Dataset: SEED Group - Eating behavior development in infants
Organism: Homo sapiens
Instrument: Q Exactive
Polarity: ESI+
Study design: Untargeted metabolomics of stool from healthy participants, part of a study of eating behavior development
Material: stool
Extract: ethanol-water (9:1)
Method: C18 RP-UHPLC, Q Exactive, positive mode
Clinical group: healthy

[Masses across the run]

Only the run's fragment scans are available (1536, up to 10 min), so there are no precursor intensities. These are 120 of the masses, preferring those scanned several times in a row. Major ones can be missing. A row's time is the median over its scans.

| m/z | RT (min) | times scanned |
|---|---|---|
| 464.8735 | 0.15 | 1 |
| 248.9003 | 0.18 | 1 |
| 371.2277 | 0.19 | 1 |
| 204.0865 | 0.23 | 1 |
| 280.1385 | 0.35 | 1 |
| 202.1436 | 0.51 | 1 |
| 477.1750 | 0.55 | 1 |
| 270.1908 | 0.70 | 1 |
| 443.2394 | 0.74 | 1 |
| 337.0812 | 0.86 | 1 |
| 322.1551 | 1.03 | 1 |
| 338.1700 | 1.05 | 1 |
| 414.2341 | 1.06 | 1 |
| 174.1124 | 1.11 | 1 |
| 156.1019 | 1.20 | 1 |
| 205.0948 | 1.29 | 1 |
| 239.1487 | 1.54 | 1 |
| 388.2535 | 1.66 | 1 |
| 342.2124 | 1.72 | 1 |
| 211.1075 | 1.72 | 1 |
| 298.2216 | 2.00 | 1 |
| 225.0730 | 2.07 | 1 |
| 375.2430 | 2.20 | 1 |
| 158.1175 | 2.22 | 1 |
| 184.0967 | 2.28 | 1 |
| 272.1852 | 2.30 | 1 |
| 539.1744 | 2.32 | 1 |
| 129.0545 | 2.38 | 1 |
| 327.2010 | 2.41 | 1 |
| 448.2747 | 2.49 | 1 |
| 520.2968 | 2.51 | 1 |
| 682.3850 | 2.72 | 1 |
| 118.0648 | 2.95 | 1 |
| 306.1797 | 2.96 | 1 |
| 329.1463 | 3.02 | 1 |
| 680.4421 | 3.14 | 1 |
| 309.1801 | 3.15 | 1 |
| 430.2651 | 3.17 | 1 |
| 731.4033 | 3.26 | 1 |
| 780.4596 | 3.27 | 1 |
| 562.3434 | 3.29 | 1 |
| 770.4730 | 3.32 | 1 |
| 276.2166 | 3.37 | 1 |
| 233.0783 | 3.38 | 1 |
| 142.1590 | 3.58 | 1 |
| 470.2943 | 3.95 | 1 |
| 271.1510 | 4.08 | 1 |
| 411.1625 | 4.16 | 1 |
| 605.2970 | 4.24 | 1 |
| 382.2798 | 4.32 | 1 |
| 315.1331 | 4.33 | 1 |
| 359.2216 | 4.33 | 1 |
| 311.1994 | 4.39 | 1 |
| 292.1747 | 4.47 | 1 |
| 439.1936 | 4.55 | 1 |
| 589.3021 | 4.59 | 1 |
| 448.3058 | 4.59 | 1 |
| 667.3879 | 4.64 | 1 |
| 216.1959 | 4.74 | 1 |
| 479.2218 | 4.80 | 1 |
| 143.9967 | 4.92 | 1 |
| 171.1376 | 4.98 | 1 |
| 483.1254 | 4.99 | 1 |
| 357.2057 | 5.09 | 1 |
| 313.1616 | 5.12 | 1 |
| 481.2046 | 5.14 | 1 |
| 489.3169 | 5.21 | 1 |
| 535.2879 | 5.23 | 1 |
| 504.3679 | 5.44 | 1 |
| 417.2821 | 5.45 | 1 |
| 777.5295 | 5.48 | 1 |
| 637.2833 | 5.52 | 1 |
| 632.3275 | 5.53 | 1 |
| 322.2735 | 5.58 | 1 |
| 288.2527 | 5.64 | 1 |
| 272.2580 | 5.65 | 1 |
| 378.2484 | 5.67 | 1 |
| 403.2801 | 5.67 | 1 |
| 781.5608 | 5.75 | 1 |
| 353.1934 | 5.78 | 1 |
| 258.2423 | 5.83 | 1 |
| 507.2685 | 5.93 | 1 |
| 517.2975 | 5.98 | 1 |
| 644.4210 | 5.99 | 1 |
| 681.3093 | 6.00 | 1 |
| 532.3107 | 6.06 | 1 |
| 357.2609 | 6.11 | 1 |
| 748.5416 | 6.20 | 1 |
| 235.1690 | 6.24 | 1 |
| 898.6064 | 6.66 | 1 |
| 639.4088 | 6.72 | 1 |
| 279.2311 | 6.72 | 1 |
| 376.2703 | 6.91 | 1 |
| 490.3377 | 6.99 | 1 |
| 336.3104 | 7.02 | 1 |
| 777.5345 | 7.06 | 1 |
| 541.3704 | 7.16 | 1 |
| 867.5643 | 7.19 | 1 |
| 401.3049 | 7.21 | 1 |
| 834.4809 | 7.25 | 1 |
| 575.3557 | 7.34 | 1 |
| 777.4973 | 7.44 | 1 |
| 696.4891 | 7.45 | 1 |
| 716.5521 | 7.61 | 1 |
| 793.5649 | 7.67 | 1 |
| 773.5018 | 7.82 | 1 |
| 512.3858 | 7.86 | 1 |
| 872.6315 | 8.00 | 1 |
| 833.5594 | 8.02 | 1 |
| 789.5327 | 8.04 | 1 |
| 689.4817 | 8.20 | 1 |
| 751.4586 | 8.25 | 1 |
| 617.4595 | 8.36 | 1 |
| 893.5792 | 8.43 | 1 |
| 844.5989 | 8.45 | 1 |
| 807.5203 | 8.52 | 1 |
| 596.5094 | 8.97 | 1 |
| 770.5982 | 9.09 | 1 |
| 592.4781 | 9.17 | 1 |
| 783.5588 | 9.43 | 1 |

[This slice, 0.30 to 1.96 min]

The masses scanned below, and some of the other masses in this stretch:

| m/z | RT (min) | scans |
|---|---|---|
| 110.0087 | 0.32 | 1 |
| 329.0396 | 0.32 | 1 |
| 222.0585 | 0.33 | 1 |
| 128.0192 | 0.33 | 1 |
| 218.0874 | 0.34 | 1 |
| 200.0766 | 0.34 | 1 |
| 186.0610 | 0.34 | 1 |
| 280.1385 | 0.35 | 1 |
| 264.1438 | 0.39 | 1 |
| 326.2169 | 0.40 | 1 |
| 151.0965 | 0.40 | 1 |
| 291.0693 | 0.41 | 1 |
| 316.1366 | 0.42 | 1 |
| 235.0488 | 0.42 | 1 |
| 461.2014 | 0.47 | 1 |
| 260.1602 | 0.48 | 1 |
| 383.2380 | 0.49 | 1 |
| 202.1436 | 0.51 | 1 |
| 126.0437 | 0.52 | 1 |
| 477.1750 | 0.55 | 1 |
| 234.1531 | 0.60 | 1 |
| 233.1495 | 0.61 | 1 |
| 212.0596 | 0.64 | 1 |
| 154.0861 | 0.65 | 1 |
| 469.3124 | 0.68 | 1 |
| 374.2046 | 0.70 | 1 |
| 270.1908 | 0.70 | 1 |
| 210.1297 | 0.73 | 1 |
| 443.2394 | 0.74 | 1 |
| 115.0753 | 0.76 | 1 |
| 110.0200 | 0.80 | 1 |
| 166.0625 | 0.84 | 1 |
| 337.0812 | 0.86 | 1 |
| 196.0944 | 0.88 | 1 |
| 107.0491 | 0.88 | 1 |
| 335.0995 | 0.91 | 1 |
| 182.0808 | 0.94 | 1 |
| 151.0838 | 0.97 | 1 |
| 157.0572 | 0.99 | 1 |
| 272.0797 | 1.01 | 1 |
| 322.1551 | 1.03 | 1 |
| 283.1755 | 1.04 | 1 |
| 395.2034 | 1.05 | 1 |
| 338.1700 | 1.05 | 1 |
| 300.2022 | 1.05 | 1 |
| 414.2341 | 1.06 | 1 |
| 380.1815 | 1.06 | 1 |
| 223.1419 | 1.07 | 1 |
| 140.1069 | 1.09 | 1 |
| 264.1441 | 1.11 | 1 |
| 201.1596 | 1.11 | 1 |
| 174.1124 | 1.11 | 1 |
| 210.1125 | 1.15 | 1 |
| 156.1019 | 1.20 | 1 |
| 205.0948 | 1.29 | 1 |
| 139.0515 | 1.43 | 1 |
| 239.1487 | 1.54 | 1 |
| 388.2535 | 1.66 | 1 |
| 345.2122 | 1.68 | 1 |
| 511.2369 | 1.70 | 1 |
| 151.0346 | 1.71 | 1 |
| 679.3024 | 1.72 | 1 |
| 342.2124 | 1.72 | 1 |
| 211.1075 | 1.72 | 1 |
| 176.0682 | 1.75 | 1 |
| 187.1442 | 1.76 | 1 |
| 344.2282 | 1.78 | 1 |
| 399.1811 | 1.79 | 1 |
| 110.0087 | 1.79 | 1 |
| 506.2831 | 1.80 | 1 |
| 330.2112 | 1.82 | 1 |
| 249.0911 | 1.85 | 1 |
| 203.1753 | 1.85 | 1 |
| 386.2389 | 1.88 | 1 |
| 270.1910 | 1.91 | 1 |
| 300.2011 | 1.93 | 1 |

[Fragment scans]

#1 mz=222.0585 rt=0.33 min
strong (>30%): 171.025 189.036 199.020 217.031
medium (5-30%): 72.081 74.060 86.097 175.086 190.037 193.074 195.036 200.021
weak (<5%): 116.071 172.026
No formula scored well. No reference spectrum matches.

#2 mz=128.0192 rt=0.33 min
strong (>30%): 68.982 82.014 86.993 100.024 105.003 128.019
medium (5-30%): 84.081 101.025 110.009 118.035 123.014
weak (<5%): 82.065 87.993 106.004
Reads as magnesium adduct ion (MgC3H6NO3+). Confidence 0.73.

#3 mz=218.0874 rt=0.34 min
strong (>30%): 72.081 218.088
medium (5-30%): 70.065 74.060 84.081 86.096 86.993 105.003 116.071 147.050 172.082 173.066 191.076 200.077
Neutral losses: H2O to 200.077, HCN to 191.076, CH2O2 to 172.082. No formula scored well. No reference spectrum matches.

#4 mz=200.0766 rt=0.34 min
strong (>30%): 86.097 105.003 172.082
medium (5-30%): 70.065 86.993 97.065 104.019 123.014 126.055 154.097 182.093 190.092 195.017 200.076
Neutral losses: CO to 172.082. No formula scored well. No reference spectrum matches.

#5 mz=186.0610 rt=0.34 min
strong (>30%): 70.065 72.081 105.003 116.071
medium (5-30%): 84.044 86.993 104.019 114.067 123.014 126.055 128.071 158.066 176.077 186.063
Neutral losses: CO to 158.066. Fragments with one fitting formula: 116.071 C5H10NO2+. No formula scored well. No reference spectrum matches.

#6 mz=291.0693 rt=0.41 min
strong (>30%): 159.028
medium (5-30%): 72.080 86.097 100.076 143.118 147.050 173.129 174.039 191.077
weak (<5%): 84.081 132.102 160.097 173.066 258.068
Neutral losses: C5H8O4 to 159.028. Fragments: 100.076 C5H10NO+, 72.080 C4H10N+. Tentative composition C10H12N4NaO5+. Confidence 0.68.
Chance of each structure for C10H12N4O5 [M+Na]+: Inosine, O=c1nc[nH]c2c1ncn2C1OC(CO)C(O)C1O: 26%; something else: 74%

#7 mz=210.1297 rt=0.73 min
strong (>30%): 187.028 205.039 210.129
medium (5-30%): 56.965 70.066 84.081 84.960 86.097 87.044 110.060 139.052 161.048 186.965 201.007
Fragments with one fitting formula: 86.097 C5H12N+, 84.081 C5H10N+, 70.066 C4H8N+. No formula scored well. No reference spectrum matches.

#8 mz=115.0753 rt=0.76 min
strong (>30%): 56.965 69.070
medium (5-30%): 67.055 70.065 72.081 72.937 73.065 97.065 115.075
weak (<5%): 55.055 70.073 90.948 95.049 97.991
Neutral losses: C2H2O to 73.065, CH2O2 to 69.070. Fragments with one fitting formula: 73.065 C4H9O+, 70.065 C4H8N+, 69.070 C5H9+, 67.055 C5H7+. No formula scored well. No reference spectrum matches.

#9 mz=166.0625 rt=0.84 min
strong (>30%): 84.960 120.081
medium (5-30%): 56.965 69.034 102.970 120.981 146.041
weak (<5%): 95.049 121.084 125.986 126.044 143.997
Reads as calcium adduct ion (CaC3H14N2O3+). Confidence 0.70.

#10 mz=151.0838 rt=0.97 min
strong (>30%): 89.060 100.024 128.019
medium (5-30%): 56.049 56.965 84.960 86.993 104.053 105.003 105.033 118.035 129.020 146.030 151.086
Composition C6H12N2NaO+; not identified further. Another ion of the same compound would help confirm this. Much of the strong signal is not assigned to this ion.

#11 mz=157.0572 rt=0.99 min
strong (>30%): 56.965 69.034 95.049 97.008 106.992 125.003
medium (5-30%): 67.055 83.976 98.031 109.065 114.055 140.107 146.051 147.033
No formula scored well. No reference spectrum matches.

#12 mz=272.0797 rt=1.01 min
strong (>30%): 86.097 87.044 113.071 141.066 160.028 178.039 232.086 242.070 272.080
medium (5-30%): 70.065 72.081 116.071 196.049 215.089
Reads as metal adduct ion. Confidence 0.52.

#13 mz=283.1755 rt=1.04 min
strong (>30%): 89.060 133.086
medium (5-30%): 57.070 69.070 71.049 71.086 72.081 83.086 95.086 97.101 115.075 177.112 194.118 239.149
Fragment formulas: 239.149 C10H23O6+, 177.112 C8H17O4+, 89.060 C4H9O2+. C12H26O7, [M+H]+: Hexaethylene glycol or an isomer (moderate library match). OCCOCCOCCOCCOCCOCCO. Class: Organooxygen compounds.

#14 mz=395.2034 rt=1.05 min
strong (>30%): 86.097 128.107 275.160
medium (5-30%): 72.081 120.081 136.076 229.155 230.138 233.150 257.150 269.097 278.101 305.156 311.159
Neutral losses: C6H10O5 to 233.150. Fragments: 275.160 C12H23N2O5+, 233.150 C10H21N2O4+, 128.107 C7H14NO+, 86.097 C5H12N+. Tentative composition C16H31N2O9+. Confidence 0.64.

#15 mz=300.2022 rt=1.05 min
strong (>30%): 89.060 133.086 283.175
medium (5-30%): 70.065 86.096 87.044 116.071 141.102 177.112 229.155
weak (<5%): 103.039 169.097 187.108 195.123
Appears at about the same time as scan 13, and the two masses fit one molecule, C12H26O7, as [M+H]+ there and [M+NH4]+ here. Peaks explained: 283.175 C12H27O7+, 89.060 C4H9O2+, 87.044 C4H7O2+. [M+NH4]+ of C12H26O7; probably Hexaethylene glycol, OCCOCCOCCOCCOCCOCCO or a near isomer. Confidence 0.82. Class: Organooxygen compounds.
Chance of each structure for C12H26O7 [M+NH4]+: Hexaethylene glycol, OCCOCCOCCOCCOCCOCCO: 48%; something else: 52%

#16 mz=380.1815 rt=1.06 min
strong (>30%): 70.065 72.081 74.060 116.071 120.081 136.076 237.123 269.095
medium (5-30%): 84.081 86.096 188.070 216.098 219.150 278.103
Fragments: 237.123 C12H17N2O3+, 136.076 C8H10NO+, 120.081 C8H10N+, 116.071 C5H10NO2+, 72.081 C4H10N+, 70.065 C4H8N+. [M+H]+ of C18H25N3O6; a weak lead is Thr-Tyr-Pro, CC(O)C(N)C(=O)NC(Cc1ccc(O)cc1)C(=O)N1CCCC1C(=O)O or something close to it. Confidence 0.50. Class: Carboxylic acids and derivatives.
Chance of each structure for C18H25N3O6 [M+H]+: Thr-Tyr-Pro, CC(O)C(N)C(=O)NC(Cc1ccc(O)cc1)C(=O)N1CCCC1C(=O)O: 18%; Tyr-Thr-Pro, CC(O)C(NC(=O)C(N)Cc1ccc(O)cc1)C(=O)N1CCCC1C(=O)O: 7%; something else: 75%

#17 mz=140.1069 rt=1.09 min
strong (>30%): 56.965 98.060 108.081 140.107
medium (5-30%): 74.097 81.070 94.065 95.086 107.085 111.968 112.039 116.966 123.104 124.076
Assigned ions: 108.081 C7H10N+, 98.060 C5H8NO+, 94.065 C6H8N+, 74.097 C4H12N+. Ion C8H14NO+, likely [M+H]+ of C8H13NO; structure open. Confidence 0.94.

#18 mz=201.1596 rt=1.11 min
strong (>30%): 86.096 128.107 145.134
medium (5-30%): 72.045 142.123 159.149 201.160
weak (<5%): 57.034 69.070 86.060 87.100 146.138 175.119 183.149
C10H20N2O2, [M+H]+, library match (level 2). SMILES CCC(=O)NCCCCCNC(C)=O

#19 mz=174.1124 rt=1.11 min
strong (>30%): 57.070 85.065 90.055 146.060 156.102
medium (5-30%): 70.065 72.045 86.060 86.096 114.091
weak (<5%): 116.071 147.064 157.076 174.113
Assigned ions: 156.102 C8H14NO2+, 90.055 C3H8NO2+, 85.065 C5H9O+. Ion C8H16NO3+, likely [M+H]+ of C8H15NO3; structure open. Confidence 0.98. Class: Carboxylic acids and derivatives.

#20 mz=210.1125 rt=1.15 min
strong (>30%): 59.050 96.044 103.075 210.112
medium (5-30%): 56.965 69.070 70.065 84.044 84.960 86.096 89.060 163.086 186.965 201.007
Peaks explained: 103.075 C5H11O2+, 96.044 C5H6NO+, 86.096 C5H12N+, 59.050 C3H7O+. Composition C11H16NO3+; not identified further. Confidence 0.99.

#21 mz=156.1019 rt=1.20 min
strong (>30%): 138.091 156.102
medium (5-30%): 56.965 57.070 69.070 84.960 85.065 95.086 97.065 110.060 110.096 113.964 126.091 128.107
Fragments: 138.091 C8H12NO+, 110.096 C7H12N+, 95.086 C7H11+, 85.065 C5H9O+, 69.070 C5H9+, 57.070 C4H9+. Composition C8H14NO2+; not identified further. Confidence 0.99.

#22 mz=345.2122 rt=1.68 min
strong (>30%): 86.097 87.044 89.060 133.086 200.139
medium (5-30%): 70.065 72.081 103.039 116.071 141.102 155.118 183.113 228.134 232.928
Ion C15H29N4O5+, likely [M+H]+ of C15H28N4O5; structure open. Confidence 0.97.

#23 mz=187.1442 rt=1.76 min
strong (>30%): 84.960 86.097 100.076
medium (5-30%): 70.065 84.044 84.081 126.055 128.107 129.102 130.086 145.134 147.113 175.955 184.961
Assigned ions: 145.134 C7H17N2O+, 130.086 C6H12NO2+, 128.107 C7H14NO+, 100.076 C5H10NO+, 86.097 C5H12N+, 84.081 C5H10N+. Ion C9H19N2O2+, likely [M+H]+ of C9H18N2O2; structure open. Confidence 0.94.
Chance of each structure for C9H18N2O2 [M+H]+: N-(5-acetamidopentyl)acetamide, CC(=O)NCCCCCNC(C)=O: 19%; something else: 81%

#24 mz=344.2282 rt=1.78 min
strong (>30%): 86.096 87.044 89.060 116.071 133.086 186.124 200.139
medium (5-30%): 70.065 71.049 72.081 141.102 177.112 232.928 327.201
Assigned ions: 327.201 C14H31O8+, 177.112 C8H17O4+, 89.060 C4H9O2+, 87.044 C4H7O2+, 71.049 C4H7O+. Composition C14H34NO8+; not identified further. Confidence 1.00. Class: Organooxygen compounds.

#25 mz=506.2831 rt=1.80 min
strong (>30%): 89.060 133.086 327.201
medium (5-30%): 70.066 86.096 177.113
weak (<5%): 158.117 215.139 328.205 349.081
Peaks explained: 327.201 C14H31O8+, 177.113 C8H17O4+, 89.060 C4H9O2+. Ion C20H44NO13+, likely [M+NH4]+ of C20H40O13; structure open. Confidence 0.96. Class: Organooxygen compounds.
Chance of each structure for C20H40O13 [M+NH4]+: OCCOCCOCCOCCOCCOCCOCCOC1OC(CO)C(O)C(O)C1O (in silico): 20%; something else: 80%

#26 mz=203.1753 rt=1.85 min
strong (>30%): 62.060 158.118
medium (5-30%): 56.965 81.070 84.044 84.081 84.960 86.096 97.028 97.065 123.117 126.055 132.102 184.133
Neutral losses: C2H7N to 158.118. Fragments: 158.118 C8H16NO2+, 97.028 C5H5O2+, 86.096 C5H12N+, 62.060 C2H8NO+. Ion C10H23N2O2+, likely [M+H]+ of C10H22N2O2; structure open. Confidence 0.75.

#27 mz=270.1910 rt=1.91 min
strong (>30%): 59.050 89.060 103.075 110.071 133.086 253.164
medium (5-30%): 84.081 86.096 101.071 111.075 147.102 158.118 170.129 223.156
Peaks explained: 103.075 C5H11O2+, 89.060 C4H9O2+, 59.050 C3H7O+. Composition C11H28NO6+; not identified further. Confidence 1.00. Class: Organooxygen compounds.

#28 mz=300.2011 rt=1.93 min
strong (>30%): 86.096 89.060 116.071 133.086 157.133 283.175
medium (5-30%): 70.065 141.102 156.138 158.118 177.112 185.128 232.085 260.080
Fragment formulas: 283.175 C12H27O7+, 156.138 C9H18NO+, 89.060 C4H9O2+. Composition C12H30NO7+; not identified further. Confidence 1.00. Class: Organooxygen compounds.

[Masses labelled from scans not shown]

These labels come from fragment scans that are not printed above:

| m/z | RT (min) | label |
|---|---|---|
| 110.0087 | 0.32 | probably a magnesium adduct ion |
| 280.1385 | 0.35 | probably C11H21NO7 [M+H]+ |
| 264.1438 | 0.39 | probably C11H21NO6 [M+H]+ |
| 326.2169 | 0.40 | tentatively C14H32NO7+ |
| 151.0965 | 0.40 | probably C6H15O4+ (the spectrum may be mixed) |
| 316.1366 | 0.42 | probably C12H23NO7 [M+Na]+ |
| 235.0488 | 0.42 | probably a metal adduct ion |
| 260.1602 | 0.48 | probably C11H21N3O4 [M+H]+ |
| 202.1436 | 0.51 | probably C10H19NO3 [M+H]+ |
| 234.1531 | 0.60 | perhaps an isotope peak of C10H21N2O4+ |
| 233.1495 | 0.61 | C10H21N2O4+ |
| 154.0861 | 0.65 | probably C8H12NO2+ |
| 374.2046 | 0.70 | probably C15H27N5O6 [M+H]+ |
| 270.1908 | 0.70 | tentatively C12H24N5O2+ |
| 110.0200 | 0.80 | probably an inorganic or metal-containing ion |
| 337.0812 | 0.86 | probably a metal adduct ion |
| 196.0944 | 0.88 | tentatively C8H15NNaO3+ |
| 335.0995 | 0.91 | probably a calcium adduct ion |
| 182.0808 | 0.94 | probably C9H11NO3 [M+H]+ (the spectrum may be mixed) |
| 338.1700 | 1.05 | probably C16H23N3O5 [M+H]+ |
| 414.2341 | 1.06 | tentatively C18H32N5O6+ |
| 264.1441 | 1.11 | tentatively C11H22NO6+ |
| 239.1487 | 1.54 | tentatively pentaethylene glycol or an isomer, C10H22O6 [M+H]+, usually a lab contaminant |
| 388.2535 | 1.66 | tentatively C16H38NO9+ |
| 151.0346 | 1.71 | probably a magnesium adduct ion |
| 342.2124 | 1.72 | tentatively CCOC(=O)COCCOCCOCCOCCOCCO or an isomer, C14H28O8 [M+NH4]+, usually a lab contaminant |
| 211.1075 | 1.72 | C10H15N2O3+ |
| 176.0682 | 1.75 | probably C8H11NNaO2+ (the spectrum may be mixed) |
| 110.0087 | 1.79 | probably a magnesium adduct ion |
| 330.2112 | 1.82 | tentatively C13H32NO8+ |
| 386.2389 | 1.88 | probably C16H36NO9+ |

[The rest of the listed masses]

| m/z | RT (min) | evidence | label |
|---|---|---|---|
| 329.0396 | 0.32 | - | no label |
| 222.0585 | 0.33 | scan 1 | no label |
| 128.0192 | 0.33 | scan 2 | probably a magnesium adduct ion |
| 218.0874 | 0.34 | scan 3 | no label |
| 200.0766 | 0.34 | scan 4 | no label |
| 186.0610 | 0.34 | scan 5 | no label |
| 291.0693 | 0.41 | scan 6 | tentatively C10H12N4NaO5+ |
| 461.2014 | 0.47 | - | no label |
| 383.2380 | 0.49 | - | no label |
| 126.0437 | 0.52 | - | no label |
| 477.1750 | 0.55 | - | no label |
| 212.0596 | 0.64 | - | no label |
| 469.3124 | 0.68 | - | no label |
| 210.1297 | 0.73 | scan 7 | no label |
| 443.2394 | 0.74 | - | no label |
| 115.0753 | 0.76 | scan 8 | no label |
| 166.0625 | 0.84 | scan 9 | probably a calcium adduct ion |
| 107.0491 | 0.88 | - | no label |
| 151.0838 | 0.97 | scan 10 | probably C6H12N2NaO+ (the spectrum may be mixed) |
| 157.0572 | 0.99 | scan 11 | no label |
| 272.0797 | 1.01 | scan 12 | probably a metal adduct ion |
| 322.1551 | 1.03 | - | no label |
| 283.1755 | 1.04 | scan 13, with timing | probably [M+H]+ of the molecule that gives 300.2022 (likely Hexaethylene glycol or an isomer), usually a lab contaminant |
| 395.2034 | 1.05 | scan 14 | tentatively C16H31N2O9+ |
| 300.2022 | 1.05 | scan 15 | likely Hexaethylene glycol or an isomer, C12H26O7 [M+NH4]+, usually a lab contaminant |
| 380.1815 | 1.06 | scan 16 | tentatively Thr-Tyr-Pro or an isomer, C18H25N3O6 [M+H]+ |
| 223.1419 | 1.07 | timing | probably [M+Na]+ of the molecule that gives 201.1596 (putatively CCC(=O)NCCCCCNC(C)=O) |
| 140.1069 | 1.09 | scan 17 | probably C8H13NO [M+H]+ |
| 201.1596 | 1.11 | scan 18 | putatively CCC(=O)NCCCCCNC(C)=O, C10H20N2O2 [M+H]+ |
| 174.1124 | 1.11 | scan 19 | probably C8H15NO3 [M+H]+ |
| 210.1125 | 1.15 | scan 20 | C11H16NO3+ |
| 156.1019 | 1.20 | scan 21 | C8H14NO2+ |
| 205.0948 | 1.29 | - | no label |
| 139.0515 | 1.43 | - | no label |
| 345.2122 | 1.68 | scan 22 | probably C15H28N4O5 [M+H]+ |
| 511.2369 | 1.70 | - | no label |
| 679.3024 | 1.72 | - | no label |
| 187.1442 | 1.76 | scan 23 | probably C9H18N2O2 [M+H]+ |
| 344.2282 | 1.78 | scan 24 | C14H34NO8+ |
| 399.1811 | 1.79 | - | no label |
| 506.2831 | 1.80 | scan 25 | probably C20H40O13 [M+NH4]+ |
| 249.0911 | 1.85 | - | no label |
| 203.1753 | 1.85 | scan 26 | probably C10H22N2O2 [M+H]+ |
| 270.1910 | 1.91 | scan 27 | C11H28NO6+ |
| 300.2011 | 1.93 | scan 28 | C12H30NO7+ |

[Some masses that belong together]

- At 1.05 min, 2 masses probably come from one molecule, likely Hexaethylene glycol or an isomer (C12H26O7), usually a lab contaminant: 300.2022 [M+NH4]+ and 283.1755 [M+H]+.
- At 1.11 min, 2 masses probably come from one molecule, putatively CCC(=O)NCCCCCNC(C)=O (C10H20N2O2): 201.1596 [M+H]+ and 223.1419 [M+Na]+.